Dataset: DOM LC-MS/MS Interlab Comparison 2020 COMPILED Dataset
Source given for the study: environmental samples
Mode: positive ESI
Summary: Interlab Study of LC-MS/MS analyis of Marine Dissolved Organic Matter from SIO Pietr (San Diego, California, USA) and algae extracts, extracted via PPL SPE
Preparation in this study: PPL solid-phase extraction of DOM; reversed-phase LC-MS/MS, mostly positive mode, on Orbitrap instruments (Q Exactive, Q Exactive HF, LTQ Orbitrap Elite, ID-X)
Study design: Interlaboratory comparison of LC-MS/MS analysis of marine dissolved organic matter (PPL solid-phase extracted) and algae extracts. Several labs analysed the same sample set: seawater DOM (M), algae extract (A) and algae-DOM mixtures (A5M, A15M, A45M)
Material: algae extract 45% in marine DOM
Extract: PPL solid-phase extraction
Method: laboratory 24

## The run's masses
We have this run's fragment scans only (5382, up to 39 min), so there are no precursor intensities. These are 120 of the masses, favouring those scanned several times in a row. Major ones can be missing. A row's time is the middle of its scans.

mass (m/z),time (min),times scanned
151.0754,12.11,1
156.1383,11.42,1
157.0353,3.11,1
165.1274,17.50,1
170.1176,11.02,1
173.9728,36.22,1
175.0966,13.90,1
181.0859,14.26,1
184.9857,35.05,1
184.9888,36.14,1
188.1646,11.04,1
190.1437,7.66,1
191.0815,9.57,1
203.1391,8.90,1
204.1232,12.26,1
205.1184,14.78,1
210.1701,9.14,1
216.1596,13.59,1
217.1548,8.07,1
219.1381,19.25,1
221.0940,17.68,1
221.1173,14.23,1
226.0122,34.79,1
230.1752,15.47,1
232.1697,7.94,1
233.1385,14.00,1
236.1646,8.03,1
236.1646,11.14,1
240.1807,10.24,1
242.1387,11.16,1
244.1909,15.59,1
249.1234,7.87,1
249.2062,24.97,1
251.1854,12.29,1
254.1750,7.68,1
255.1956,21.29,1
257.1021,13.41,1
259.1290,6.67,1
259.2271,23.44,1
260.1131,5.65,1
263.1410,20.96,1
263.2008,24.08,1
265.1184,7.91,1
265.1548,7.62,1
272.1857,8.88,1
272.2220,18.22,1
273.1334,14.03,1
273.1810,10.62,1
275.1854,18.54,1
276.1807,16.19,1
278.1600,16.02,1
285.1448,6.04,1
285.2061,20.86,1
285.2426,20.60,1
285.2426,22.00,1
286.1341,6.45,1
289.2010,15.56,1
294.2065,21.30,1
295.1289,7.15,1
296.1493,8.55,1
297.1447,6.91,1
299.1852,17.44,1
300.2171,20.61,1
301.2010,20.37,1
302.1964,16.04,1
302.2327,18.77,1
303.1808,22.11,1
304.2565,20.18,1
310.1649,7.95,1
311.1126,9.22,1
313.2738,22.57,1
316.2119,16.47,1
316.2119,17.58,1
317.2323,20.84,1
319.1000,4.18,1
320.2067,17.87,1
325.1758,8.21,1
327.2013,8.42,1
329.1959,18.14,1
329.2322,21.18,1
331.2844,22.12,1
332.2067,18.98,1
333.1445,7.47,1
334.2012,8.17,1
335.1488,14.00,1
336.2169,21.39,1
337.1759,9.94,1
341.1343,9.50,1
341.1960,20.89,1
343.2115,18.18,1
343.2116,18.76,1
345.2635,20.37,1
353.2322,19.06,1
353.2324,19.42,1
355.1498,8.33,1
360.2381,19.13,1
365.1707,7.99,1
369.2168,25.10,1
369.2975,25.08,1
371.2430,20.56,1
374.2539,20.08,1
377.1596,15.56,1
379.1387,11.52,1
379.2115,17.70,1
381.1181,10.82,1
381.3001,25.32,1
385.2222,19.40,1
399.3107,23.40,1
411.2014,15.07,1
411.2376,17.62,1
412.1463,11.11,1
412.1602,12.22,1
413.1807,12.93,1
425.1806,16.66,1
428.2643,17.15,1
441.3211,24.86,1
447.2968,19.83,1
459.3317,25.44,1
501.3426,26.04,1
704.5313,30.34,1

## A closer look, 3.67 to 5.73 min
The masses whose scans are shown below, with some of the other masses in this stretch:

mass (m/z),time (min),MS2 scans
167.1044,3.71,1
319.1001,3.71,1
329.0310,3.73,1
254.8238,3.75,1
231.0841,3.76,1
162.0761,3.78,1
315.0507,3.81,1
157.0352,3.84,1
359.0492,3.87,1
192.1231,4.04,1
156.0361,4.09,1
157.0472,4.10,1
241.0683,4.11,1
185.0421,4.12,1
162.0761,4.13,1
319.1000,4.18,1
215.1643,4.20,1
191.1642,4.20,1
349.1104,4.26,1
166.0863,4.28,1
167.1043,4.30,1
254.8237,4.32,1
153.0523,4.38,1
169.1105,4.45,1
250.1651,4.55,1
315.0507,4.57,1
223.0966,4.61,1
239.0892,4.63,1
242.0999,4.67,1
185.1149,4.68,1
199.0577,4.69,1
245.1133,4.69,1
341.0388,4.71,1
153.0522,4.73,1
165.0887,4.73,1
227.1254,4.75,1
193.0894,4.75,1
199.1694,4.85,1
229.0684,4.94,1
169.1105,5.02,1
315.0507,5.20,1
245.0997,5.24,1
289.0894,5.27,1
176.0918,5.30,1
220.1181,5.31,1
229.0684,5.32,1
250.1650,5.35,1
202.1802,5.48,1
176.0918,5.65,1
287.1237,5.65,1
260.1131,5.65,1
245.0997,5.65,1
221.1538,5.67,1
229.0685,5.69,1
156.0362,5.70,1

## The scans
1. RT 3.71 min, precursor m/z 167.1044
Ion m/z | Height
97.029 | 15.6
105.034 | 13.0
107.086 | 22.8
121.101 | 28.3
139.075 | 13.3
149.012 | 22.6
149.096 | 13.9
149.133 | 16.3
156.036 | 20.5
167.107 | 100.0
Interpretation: The ion is C10H15O2+. (p = 0.92).
Fragment ions:
  97.029 C5H5O2+
  105.034 C7H5O+
  107.086 C8H11+
  121.101 C9H13+
  139.075 C8H11O2+
  149.096 C10H13O+
  167.107 C10H15O2+ (precursor)

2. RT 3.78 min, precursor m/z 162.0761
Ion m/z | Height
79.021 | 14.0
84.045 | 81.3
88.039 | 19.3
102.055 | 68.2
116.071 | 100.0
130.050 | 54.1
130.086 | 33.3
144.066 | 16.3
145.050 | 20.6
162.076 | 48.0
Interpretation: Likely formula C6H11NO4 ([M+H]+, ion C6H12NO4+). (p = 0.97).
Fragment ions:
  84.045 C4H6NO+
  88.039 C3H6NO2+
  102.055 C4H8NO2+
  116.071 C5H10NO2+
  130.050 C5H8NO3+
  144.066 C6H10NO3+
  145.050 C6H9O4+
  162.076 C6H12NO4+ (precursor)

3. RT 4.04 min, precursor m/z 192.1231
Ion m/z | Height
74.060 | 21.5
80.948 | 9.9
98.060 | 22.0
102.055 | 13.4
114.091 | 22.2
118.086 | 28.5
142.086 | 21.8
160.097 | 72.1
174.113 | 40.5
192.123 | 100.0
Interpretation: Likely formula C8H17NO4 ([M+H]+, ion C8H18NO4+). (p = 0.93).
Fragment ions:
  74.060 C3H8NO+
  98.060 C5H8NO+
  102.055 C4H8NO2+
  114.091 C6H12NO+
  118.086 C5H12NO2+
  142.086 C7H12NO2+
  160.097 C7H14NO3+
  174.113 C8H16NO3+
  192.123 C8H18NO4+ (precursor)

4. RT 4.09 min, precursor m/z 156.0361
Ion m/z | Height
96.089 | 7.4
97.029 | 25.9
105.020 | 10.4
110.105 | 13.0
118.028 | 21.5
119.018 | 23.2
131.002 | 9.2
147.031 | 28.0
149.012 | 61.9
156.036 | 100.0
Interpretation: No formula scored well. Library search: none.

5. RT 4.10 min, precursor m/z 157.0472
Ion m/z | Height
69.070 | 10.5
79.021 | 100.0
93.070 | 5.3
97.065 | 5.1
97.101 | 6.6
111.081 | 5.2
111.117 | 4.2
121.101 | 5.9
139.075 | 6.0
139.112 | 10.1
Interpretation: Ion formula probably C5H10NaO4+. Much of the strong signal is not assigned to this ion.

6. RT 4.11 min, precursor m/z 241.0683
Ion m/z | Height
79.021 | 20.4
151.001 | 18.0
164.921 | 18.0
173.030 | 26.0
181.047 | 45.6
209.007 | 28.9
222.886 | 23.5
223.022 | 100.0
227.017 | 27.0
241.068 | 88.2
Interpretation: The ion is C9H14NaO6+.

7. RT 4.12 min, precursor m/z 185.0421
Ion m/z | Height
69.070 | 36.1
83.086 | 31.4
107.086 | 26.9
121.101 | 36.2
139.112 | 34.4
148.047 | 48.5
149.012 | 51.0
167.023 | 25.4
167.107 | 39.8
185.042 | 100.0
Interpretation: Ion formula probably C6H10NaO5+.

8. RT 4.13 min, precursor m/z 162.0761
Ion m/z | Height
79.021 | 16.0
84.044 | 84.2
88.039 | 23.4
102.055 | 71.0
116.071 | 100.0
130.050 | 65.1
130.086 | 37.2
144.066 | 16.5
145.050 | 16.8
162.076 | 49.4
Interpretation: Likely formula C6H11NO4 ([M+H]+, ion C6H12NO4+). (p = 0.97).
Fragment ions:
  84.044 C4H6NO+
  88.039 C3H6NO2+
  102.055 C4H8NO2+
  116.071 C5H10NO2+
  130.050 C5H8NO3+
  144.066 C6H10NO3+
  145.050 C6H9O4+
  162.076 C6H12NO4+ (precursor)

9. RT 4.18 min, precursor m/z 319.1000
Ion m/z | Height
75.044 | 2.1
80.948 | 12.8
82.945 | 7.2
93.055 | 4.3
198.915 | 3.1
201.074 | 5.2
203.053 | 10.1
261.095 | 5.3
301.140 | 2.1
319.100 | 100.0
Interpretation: Likely formula C11H20O9 ([M+Na]+, ion C11H20NaO9+).

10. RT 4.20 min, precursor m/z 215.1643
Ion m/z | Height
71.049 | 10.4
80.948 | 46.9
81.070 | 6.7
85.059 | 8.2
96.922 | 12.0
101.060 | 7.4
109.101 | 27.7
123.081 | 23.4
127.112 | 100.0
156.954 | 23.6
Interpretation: Ion formula probably C12H23O3+. (p = 0.59).
Fragment ions:
  71.049 C4H7O+
  81.070 C6H9+
  101.060 C5H9O2+
  109.101 C8H13+
  127.112 C8H15O+

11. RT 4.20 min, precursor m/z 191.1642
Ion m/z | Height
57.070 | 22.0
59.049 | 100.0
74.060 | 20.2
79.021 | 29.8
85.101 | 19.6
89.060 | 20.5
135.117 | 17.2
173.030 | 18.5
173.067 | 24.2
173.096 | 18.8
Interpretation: Likely formula C10H22O3 ([M+H]+, ion C10H23O3+).

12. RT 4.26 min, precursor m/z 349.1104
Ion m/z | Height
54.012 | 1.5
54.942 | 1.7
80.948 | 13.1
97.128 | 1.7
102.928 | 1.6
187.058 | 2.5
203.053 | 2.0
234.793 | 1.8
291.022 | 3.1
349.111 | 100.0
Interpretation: Precursor loses C6H10O4 to 203.053, C6H10O5 to 187.058. No formula scored well. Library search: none.

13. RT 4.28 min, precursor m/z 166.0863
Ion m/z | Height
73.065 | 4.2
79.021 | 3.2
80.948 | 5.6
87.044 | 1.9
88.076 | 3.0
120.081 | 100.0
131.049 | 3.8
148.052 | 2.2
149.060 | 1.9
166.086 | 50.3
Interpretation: Phenylalanine, C9H11NO2, [M+H]+, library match (level 2). SMILES c1cccc(CC(N)C(=O)O)c1.
Fragment ions:
  120.081 C8H10N+
  131.049 C9H7O+
  149.060 C9H9O2+
  166.086 C9H12NO2+ (precursor)

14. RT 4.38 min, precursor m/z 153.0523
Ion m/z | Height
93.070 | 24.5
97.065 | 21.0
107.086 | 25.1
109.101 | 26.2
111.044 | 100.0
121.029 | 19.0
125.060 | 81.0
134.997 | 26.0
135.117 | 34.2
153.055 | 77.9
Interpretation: The ion is C8H9O3+. (p = 0.92).
Fragment ions:
  97.065 C6H9O+
  111.044 C6H7O2+
  121.029 C7H5O2+
  125.060 C7H9O2+
  153.055 C8H9O3+ (precursor)

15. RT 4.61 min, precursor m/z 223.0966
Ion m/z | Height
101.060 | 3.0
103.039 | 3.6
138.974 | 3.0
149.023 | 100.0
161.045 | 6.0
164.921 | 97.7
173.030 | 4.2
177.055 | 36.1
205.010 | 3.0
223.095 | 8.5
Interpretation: Likely Diethyl phthalate, CCOC(=O)c1ccccc1C(=O)OCC (C12H14O4, [M+H]+). (p = 0.78).
Chance of each structure for C12H14O4 [M+H]+:
  Diethyl phthalate, CCOC(=O)c1ccccc1C(=O)OCC: 0.78
  other: 0.22
Fragment ions:
  149.023 C8H5O3+
  177.055 C10H9O3+
  223.095 C12H15O4+ (precursor)

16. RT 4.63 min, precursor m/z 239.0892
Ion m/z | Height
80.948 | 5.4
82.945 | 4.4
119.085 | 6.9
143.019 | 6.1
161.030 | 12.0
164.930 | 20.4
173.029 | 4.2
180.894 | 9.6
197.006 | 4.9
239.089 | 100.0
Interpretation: Ion formula probably C10H16NaO5+. Another ion of the same compound would help confirm this.

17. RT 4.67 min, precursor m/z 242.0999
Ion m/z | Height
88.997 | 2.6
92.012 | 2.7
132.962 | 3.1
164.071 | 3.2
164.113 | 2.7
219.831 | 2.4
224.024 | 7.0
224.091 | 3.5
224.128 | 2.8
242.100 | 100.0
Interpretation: The ion is C9H17NNaO5+. Another ion of the same compound would help confirm this.

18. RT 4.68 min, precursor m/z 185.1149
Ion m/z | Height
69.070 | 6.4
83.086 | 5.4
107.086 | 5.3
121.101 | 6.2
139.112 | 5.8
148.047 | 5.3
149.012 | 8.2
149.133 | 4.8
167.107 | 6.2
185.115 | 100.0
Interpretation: The ion is C8H18NaO3+.

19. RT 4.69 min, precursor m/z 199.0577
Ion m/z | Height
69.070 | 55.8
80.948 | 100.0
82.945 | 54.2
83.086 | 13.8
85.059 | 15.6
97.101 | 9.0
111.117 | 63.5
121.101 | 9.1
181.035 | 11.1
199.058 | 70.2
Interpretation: Ion formula probably C7H12NaO5+. Much of the strong signal is not assigned to this ion.

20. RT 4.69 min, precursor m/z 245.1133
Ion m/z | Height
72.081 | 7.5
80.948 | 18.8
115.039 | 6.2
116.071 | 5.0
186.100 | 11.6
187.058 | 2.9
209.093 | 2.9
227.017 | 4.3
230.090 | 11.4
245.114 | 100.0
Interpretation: The ion is C10H17N2O5+. (p = 0.99). Class: Carboxylic acids and derivatives.
Fragment ions:
  72.081 C4H10N+
  115.039 C5H7O3+
  116.071 C5H10NO2+
  209.093 C10H13N2O3+
  230.090 C9H14N2O5+•
  245.114 C10H17N2O5+ (precursor)

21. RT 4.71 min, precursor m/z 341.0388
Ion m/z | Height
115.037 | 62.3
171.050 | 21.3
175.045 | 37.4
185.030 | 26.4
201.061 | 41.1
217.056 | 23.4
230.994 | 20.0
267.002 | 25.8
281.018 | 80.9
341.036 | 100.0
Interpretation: Precursor loses C2H4O2 to 281.018. No formula scored well. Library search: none.

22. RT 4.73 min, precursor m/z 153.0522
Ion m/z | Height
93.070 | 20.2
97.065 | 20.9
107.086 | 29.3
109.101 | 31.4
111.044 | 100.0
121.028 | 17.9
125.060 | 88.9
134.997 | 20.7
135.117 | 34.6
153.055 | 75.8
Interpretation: The ion is C8H9O3+. (p = 0.92).
Fragment ions:
  97.065 C6H9O+
  111.044 C6H7O2+
  121.028 C7H5O2+
  125.060 C7H9O2+
  153.055 C8H9O3+ (precursor)

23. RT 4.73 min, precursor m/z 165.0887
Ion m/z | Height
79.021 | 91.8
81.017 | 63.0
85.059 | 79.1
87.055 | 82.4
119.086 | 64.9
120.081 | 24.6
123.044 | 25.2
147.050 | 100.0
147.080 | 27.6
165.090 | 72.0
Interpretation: Low-mass fragments fit 120.081 C8H10N+. Often a marker: 120.081 (phenylalanine immonium); isomers are possible. No formula scored well. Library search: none.

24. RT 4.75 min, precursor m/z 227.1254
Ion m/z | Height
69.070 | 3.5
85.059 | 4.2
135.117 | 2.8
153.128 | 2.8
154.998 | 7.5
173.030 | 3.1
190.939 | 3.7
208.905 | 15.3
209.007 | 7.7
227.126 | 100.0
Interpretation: Ion formula probably C10H20NaO4+.

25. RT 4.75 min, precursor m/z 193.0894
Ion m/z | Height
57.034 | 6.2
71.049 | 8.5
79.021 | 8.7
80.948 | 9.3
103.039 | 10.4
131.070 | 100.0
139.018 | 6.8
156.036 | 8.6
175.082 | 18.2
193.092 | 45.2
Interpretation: Ion formula probably C8H17O3S+. (p = 0.87).
Fragment ions:
  57.034 C3H5O+
  71.049 C4H7O+
  79.021 C2H7OS+
  103.039 C4H7O3+
  131.070 C6H11O3+
  193.092 C8H17O3S+ (precursor)

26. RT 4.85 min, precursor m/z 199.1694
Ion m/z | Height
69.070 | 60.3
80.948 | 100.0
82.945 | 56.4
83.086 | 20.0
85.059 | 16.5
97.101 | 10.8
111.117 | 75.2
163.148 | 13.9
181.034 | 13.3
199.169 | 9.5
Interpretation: The ion is C12H23O2+.

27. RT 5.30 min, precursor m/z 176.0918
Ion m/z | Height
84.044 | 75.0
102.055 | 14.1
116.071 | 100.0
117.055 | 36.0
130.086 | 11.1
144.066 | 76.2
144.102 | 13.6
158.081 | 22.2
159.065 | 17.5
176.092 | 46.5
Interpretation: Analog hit: Glutamic acid gamma methyl ester | COC(=O)CCC(N)C(=O)O | [M+H]+ | delta +14.0157 | +CH2. That gives C7H13NO4 ([M+H]+). Probably one more CH2 (methylated form or homolog); the site is not known. The link is tentative.
Fragment ions:
  84.044 C4H6NO+
  102.055 C4H8NO2+
  116.071 C5H10NO2+
  117.055 C5H9O3+
  130.086 C6H12NO2+
  144.066 C6H10NO3+
  158.081 C7H12NO3+
  159.065 C7H11O4+
  176.092 C7H14NO4+ (precursor)

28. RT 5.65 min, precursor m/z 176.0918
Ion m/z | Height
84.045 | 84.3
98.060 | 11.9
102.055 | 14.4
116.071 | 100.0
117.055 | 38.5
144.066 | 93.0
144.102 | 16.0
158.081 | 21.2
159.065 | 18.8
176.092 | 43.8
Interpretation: Tentatively dimethyl 2-aminopentanedioate, COC(=O)CCC(N)C(=O)OC (C7H13NO4, [M+H]+). (p = 0.50). Class: Carboxylic acids and derivatives.
Chance of each structure for C7H13NO4 [M+H]+:
  dimethyl 2-aminopentanedioate, COC(=O)CCC(N)C(=O)OC: 0.50
  other: 0.50
Fragment ions:
  84.045 C4H6NO+
  98.060 C5H8NO+
  102.055 C4H8NO2+
  116.071 C5H10NO2+
  117.055 C5H9O3+
  144.066 C6H10NO3+
  158.081 C7H12NO3+
  159.065 C7H11O4+
  176.092 C7H14NO4+ (precursor)

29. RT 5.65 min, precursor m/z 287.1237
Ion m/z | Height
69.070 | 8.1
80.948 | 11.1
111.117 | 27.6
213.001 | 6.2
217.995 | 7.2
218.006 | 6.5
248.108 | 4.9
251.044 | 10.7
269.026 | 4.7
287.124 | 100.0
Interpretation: Low-mass fragments fit 111.117 C8H15+, 69.070 C5H9+. No formula scored well. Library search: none.

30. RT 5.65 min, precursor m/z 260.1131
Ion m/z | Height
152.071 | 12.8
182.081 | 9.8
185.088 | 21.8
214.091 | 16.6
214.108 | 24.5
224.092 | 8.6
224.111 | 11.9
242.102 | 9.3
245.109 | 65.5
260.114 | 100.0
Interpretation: Precursor loses H2O to 242.102, 2 H2O to 224.092, CH2O2 to 214.108. Low-mass fragments fit 152.071 C8H10NO2+. No formula scored well. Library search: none.

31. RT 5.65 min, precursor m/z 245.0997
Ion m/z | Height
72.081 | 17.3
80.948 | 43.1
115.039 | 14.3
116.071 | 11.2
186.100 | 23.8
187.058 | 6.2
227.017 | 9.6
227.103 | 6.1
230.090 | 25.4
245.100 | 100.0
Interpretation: Low-mass fragments fit 116.071 C5H10NO2+, 72.081 C4H10N+. No formula scored well. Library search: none.

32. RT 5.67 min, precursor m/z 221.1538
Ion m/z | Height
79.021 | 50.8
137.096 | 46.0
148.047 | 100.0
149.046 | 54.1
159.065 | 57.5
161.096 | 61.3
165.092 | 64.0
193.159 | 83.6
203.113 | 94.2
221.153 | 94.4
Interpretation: Likely formula C14H20O2 ([M+H]+, ion C14H21O2+).

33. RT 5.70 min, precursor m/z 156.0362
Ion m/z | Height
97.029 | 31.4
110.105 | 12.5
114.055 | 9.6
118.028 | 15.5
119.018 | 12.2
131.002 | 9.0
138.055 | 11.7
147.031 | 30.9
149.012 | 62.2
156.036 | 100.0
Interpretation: No formula scored well. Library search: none.

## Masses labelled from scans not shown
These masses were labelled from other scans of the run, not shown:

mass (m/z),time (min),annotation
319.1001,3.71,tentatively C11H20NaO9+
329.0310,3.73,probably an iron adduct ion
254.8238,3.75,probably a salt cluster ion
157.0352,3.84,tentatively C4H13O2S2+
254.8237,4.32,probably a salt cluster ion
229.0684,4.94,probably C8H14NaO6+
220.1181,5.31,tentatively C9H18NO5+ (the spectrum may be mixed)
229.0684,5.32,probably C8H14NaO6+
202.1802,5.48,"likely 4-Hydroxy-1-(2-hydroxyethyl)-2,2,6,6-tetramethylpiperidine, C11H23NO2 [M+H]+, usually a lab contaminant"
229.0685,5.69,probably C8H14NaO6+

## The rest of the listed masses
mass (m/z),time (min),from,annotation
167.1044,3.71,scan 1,C10H15O2+
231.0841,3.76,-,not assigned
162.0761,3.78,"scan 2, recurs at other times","probably C6H11NO4 [M+H]+ (perhaps background, or a peak's tail)"
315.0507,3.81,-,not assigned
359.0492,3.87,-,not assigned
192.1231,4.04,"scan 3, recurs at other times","probably C8H17NO4 [M+H]+ (perhaps background, or a peak's tail)"
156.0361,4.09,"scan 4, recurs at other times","not assigned (perhaps background, or a peak's tail)"
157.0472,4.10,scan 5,tentatively C5H10NaO4+ (the spectrum may be mixed)
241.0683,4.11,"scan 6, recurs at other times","probably C9H14NaO6+ (perhaps background, or a peak's tail)"
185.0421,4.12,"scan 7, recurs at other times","tentatively C6H10NaO5+ (perhaps background, or a peak's tail)"
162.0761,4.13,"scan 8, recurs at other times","probably C6H11NO4 [M+H]+ (perhaps background, or a peak's tail)"
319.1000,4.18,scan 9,probably C11H20O9 [M+Na]+
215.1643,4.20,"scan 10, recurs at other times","tentatively C12H23O3+ (perhaps background, or a peak's tail)"
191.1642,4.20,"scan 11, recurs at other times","probably C10H22O3 [M+H]+ (perhaps background, or a peak's tail)"
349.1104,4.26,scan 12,not assigned
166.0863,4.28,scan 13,"putatively Phenylalanine, C9H11NO2 [M+H]+"
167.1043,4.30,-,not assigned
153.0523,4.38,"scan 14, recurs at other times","C8H9O3+ (perhaps background, or a peak's tail)"
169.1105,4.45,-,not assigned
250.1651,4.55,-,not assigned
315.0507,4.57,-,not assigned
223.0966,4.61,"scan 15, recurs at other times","likely Diethyl phthalate, C12H14O4 [M+H]+, usually a lab contaminant (perhaps background, or a peak's tail)"
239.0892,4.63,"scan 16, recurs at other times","tentatively C10H16NaO5+ (perhaps background, or a peak's tail)"
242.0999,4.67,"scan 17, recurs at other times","probably C9H17NNaO5+ (perhaps background, or a peak's tail)"
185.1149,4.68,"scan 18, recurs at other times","probably C8H18NaO3+ (perhaps background, or a peak's tail)"
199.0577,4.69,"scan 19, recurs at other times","tentatively C7H12NaO5+ (the spectrum may be mixed) (perhaps background, or a peak's tail)"
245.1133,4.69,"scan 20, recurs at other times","C10H17N2O5+ (perhaps background, or a peak's tail)"
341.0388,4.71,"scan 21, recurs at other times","not assigned (perhaps background, or a peak's tail)"
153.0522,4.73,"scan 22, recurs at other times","C8H9O3+ (perhaps background, or a peak's tail)"
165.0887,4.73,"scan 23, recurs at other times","not assigned (perhaps background, or a peak's tail)"
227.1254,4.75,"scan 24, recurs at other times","tentatively C10H20NaO4+ (perhaps background, or a peak's tail)"
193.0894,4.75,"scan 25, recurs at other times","tentatively C8H17O3S+ (perhaps background, or a peak's tail)"
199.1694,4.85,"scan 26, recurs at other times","probably C12H23O2+ (perhaps background, or a peak's tail)"
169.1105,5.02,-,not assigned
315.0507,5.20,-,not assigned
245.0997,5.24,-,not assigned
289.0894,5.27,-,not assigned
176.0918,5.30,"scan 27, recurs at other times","probably C7H13NO4 [M+H]+ (perhaps background, or a peak's tail)"
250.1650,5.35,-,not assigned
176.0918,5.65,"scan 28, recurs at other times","tentatively dimethyl 2-aminopentanedioate, C7H13NO4 [M+H]+ (perhaps background, or a peak's tail)"
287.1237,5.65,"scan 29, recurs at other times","not assigned (perhaps background, or a peak's tail)"
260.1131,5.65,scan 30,not assigned
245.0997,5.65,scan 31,not assigned
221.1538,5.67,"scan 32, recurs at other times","probably C14H20O2 [M+H]+ (perhaps background, or a peak's tail)"
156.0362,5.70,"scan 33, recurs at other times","not assigned (perhaps background, or a peak's tail)"